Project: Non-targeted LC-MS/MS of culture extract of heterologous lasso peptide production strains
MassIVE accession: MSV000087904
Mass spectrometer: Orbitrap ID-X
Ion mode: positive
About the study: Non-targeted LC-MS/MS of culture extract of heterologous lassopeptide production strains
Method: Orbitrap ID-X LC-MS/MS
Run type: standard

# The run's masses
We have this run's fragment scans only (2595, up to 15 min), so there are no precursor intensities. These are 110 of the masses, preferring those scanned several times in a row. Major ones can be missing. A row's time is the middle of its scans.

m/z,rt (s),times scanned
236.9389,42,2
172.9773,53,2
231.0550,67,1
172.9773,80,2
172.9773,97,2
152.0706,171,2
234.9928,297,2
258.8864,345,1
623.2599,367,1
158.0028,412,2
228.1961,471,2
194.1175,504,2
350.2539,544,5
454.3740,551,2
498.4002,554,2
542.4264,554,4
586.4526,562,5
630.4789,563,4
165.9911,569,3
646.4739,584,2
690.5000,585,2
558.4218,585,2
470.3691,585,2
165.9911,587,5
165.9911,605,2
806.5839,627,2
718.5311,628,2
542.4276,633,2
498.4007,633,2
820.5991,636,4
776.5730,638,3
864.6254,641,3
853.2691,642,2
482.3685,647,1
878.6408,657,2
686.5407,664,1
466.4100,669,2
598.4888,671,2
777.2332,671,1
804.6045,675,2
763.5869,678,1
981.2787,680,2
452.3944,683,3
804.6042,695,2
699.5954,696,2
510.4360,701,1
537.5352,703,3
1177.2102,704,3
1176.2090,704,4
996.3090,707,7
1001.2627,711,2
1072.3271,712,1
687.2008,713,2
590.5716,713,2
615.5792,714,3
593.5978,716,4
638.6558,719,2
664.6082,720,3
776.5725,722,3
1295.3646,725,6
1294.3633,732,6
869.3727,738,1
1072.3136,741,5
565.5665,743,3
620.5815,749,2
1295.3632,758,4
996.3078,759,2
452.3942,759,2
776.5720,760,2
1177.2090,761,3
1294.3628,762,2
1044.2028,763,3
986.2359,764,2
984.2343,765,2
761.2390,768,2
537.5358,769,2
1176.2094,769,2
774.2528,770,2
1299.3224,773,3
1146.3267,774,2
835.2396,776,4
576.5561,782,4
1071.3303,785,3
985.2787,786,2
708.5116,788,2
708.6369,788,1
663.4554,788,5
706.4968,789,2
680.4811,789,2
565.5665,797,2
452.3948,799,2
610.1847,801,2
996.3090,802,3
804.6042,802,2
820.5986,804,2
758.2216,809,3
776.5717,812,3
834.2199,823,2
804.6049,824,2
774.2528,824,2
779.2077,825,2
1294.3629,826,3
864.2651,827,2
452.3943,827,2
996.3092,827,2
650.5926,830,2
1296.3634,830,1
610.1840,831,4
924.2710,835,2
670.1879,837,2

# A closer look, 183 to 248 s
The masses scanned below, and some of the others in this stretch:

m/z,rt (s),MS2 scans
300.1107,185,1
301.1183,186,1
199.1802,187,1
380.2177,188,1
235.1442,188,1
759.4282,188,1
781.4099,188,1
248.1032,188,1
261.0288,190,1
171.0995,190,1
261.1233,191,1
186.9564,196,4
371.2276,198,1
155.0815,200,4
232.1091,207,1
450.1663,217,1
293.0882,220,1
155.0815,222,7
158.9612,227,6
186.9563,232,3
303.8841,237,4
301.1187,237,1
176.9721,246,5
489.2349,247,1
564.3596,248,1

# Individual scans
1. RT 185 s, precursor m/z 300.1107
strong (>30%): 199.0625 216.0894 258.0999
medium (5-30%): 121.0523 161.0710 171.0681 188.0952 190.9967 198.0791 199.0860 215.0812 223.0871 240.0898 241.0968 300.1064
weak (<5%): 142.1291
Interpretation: Neutral losses: C2H2O to 258.0999, C2H4O2 to 240.0898, C5H7NO3 to 171.0681. Ranked ion formulas (unconfirmed): C13H19ClN3O3+, score 0.21; C12H19N3O4P+, score 0.14. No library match.

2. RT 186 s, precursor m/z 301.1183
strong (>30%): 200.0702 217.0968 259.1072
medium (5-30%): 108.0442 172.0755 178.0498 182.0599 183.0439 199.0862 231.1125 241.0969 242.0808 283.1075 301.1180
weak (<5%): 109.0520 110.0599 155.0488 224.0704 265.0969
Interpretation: C16H17N2O4+; most likely C16H16N2O4 as [M+H]+. No structure assigned.
Structure candidates for C16H16N2O4 [M+H]+, most likely first:
  CC(=O)Nc1ccc(O)c(-c2cc(NC(C)=O)ccc2O)c1 (50%)
  CC(=O)Nc1cc(-c2ccc(O)c(NC(C)=O)c2)ccc1O (10%)
  CC(=O)c1ccc(O)c(-c2cc(C(C)=O)c(N)c(N)c2O)c1 (4%)
  none of these (36%)

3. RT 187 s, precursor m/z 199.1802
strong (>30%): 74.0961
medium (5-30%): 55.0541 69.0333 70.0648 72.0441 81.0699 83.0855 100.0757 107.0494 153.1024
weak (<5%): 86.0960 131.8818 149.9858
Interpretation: Assigned product ions: 100.0757 C5H10NO+, 74.0961 C4H12N+, 70.0648 C4H8N+, 55.0541 C4H7+. C11H23N2O+; most likely C11H22N2O as [M+H]+. No structure assigned. Class: Organic carbonic acids and derivatives.
Structure candidates for C11H22N2O [M+H]+, most likely first:
  3-cyclohexyl-1,1-diethylurea, CCN(CC)C(=O)NC1CCCCC1 (39%)
  3-(cyclopentylmethyl)-1,1-diethylurea, CCN(CC)C(=O)NCC1CCCC1 (3%)
  none of these (58%)

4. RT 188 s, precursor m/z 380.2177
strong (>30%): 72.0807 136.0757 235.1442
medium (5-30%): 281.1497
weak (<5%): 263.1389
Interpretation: C19H30N3O5+; most likely C19H29N3O5 as [M+H]+. No structure assigned.
Structure candidates for C19H29N3O5 [M+H]+, most likely first:
  Val-tyr-val, CC(C)C(N)C(=O)NC(Cc1ccc(O)cc1)C(=O)NC(C(=O)O)C(C)C (23%)
  Tyr-Val-Val, CC(C)C(NC(=O)C(NC(=O)C(N)Cc1ccc(O)cc1)C(C)C)C(=O)O (7%)
  none of these (70%)

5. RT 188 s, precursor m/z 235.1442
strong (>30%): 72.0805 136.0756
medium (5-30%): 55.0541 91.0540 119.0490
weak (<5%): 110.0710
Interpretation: Assigned product ions: 136.0756 C8H10NO+, 91.0540 C7H7+, 72.0805 C4H10N+. Tentatively 2-amino-3-(4-hydroxyphenyl)-1-pyrrolidin-1-ylpropan-1-one, NC(Cc1ccc(O)cc1)C(=O)N1CCCC1 (C13H18N2O2, [M+H]+). Class: Carboxylic acids and derivatives.
Structure candidates for C13H18N2O2 [M+H]+, most likely first:
  2-amino-3-(4-hydroxyphenyl)-1-pyrrolidin-1-ylpropan-1-one, NC(Cc1ccc(O)cc1)C(=O)N1CCCC1 (50%)
  none of these (50%)

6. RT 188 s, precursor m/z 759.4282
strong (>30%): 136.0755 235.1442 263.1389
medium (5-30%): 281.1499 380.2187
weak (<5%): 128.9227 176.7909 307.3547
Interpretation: Elutes with scan 4, and the two masses fit one molecule, C19H29N3O5, as [M+H]+ there and [2M+H]+ here. Without that clue: Fragments with one fitting formula: 136.0755 C8H10NO+. Possible markers: 136.0755 (tyrosine immonium). Ranked ion formulas (unconfirmed): C37H63N2O14+, score 0.19. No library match.

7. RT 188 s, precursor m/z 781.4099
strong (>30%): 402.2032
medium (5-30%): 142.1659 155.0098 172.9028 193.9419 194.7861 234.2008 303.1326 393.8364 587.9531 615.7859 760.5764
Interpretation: Comes out with scan 4, and together they fit one molecule, C19H29N3O5, as [M+H]+ there and [2M+Na]+ here. Tentatively Tyr-Val-Val, CC(C)C(NC(=O)C(NC(=O)C(N)Cc1ccc(O)cc1)C(C)C)C(=O)O or a related isomer (C19H29N3O5, [2M+Na]+). This ion alone may not settle the call.

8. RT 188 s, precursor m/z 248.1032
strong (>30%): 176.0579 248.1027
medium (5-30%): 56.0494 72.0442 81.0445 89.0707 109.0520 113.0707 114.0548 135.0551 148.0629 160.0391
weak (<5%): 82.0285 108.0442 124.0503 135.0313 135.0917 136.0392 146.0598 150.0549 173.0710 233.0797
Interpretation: C12H14N3O3+; most likely C12H13N3O3 as [M+H]+. No structure assigned.

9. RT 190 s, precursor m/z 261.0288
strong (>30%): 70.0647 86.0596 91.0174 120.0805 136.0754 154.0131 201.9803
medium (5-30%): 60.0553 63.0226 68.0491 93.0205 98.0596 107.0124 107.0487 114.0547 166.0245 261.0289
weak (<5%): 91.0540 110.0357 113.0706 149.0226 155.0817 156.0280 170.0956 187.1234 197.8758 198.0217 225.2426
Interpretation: Fragments with one fitting formula: 166.0245 C6H4N3O3+, 154.0131 C6H4NO4+, 107.0487 C7H7O+, 86.0596 C4H8NO+, 70.0647 C4H8N+. Possible markers: 70.0647 (proline immonium). Formula: undetermined. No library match.

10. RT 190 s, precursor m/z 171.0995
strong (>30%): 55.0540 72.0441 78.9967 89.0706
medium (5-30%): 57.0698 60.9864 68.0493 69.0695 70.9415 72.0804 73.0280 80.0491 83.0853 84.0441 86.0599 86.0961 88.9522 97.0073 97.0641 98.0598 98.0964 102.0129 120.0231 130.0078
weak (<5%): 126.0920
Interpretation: Fragments with one fitting formula: 98.0964 C6H12N+, 83.0853 C6H11+, 69.0695 C5H9+, 57.0698 C4H9+, 55.0540 C4H7+. Formula: undetermined. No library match.

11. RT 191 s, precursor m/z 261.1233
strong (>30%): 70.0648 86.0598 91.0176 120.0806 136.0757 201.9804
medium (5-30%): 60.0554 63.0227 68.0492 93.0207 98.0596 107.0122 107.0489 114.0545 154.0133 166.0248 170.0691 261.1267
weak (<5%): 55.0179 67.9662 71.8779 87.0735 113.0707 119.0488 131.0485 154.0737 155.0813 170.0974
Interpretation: Fragment formulas: 136.0757 C8H10NO+, 120.0806 C8H10N+, 107.0489 C7H7O+, 86.0598 C4H8NO+, 70.0648 C4H8N+, 68.0492 C4H6N+. C14H17N2O3+; most likely C14H16N2O3 as [M+H]+. No structure assigned. Class: Carboxylic acids and derivatives.

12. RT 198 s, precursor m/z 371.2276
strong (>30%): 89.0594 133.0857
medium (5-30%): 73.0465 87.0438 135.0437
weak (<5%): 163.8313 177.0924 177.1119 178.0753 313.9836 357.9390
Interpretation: Likely Octaethylene glycol, OCCOCCOCCOCCOCCOCCOCCOCCO or a close isomer (C16H34O9, [M+H]+). Class: Organooxygen compounds.
Structure candidates for C16H34O9 [M+H]+, most likely first:
  Octaethylene glycol, OCCOCCOCCOCCOCCOCCOCCOCCO (44%)
  none of these (56%)

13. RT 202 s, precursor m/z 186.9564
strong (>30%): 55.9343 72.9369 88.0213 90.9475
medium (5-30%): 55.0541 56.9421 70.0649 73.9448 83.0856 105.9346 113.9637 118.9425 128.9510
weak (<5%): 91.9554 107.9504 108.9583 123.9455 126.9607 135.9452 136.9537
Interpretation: Reads as inorganic or metal-containing ion.

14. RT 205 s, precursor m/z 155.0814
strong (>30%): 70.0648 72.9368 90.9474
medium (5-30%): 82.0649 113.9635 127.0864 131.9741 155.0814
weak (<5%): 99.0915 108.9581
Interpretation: Fragments: 127.0864 C6H11N2O+, 82.0649 C5H8N+, 70.0648 C4H8N+. Ion formula probably C7H11N2O2+. Much of the strong signal is not assigned to this ion.

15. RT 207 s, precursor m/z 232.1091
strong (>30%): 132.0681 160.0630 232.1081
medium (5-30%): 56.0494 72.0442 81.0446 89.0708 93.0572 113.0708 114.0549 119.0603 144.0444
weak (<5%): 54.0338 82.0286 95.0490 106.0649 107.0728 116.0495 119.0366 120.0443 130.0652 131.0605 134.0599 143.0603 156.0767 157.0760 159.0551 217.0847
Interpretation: C12H14N3O2+; most likely C12H13N3O2 as [M+H]+. No structure assigned.

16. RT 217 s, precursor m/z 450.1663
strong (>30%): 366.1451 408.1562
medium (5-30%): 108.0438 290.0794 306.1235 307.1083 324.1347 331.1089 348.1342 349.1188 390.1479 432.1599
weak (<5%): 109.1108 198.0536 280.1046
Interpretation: C24H24N3O6+; most likely C24H23N3O6 as [M+H]+. No structure assigned. Class: Benzene and substituted derivatives.
Structure candidates for C24H23N3O6 [M+H]+, most likely first:
  CC(=O)Nc1ccc(O)c(-c2cc(NC(C)=O)cc(-c3cc(NC(C)=O)ccc3O)c2O)c1 (10%)
  none of these (90%)

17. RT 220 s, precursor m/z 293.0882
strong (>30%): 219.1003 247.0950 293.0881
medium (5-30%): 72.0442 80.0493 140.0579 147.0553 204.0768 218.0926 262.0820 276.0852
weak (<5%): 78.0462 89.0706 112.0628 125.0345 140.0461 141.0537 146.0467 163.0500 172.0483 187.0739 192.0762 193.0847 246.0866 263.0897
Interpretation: C12H13N4O5+; most likely C12H12N4O5 as [M+H]+. No structure assigned.

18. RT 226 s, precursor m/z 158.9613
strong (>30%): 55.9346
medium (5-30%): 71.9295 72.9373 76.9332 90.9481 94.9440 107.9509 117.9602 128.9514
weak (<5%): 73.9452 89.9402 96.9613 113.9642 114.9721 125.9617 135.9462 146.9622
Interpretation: Reads as salt cluster ion.

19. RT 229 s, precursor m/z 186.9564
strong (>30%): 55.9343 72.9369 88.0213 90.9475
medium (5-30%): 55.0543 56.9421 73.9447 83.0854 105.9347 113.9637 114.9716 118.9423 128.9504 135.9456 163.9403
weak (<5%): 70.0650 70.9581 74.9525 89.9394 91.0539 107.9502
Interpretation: Reads as inorganic or metal-containing ion.

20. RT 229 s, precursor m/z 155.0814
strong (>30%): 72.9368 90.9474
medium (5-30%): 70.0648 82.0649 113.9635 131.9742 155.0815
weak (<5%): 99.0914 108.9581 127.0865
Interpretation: Assigned product ions: 127.0865 C6H11N2O+, 82.0649 C5H8N+, 70.0648 C4H8N+. Ion formula probably C7H11N2O2+. Much of the strong signal is not assigned to this ion.

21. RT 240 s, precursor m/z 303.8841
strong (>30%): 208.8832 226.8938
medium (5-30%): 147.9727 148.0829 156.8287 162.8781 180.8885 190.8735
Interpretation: Reads as inorganic or metal-containing ion.

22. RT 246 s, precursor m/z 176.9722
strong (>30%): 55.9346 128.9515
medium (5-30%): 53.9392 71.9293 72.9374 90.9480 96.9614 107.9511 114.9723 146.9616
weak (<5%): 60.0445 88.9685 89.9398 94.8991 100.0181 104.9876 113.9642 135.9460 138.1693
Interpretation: Reads as inorganic or metal-containing ion.

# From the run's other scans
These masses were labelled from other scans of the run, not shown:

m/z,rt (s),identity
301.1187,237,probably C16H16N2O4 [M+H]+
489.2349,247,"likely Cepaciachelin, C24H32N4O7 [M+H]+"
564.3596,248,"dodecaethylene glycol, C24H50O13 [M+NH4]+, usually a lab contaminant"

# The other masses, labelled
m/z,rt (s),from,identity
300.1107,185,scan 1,unknown
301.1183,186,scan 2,probably C16H16N2O4 [M+H]+
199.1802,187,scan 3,probably C11H22N2O [M+H]+
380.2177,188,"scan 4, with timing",probably [M+H]+ of the molecule that gives 781.4099 (tentatively Tyr-Val-Val or an isomer)
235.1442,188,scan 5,"tentatively 2-amino-3-(4-hydroxyphenyl)-1-pyrrolidin-1-ylpropan-1-one, C13H18N2O2 [M+H]+"
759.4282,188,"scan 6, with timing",probably [2M+H]+ of the molecule that gives 781.4099 (tentatively Tyr-Val-Val or an isomer)
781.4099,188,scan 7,"tentatively Tyr-Val-Val or an isomer, C19H29N3O5 [2M+Na]+"
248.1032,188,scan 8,probably C12H13N3O3 [M+H]+
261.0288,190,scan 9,unknown
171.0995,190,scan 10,unknown
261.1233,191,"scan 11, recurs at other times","probably C14H16N2O3 [M+H]+ (perhaps background, or a peak's tail)"
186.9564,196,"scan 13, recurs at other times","probably an inorganic or metal-containing ion (perhaps background, or a peak's tail)"
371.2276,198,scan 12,"likely Octaethylene glycol or an isomer, C16H34O9 [M+H]+, usually a lab contaminant"
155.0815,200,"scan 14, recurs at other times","tentatively C7H11N2O2+ (the spectrum may be mixed) (perhaps background, or a peak's tail)"
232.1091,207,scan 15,probably C12H13N3O2 [M+H]+
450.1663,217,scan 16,probably C24H23N3O6 [M+H]+
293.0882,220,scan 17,probably C12H12N4O5 [M+H]+
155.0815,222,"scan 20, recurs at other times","tentatively C7H11N2O2+ (the spectrum may be mixed) (perhaps background, or a peak's tail)"
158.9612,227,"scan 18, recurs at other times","probably a salt cluster ion (perhaps background, or a peak's tail)"
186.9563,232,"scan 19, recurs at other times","probably an inorganic or metal-containing ion (perhaps background, or a peak's tail)"
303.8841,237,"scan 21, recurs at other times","probably an inorganic or metal-containing ion (perhaps background, or a peak's tail)"
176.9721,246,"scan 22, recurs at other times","probably an inorganic or metal-containing ion (perhaps background, or a peak's tail)"

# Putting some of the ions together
- At 188 s, 3 masses probably come from one molecule, tentatively Tyr-Val-Val or an isomer (C19H29N3O5): 781.4099 [2M+Na]+, 380.2177 [M+H]+ and 759.4282 [2M+H]+.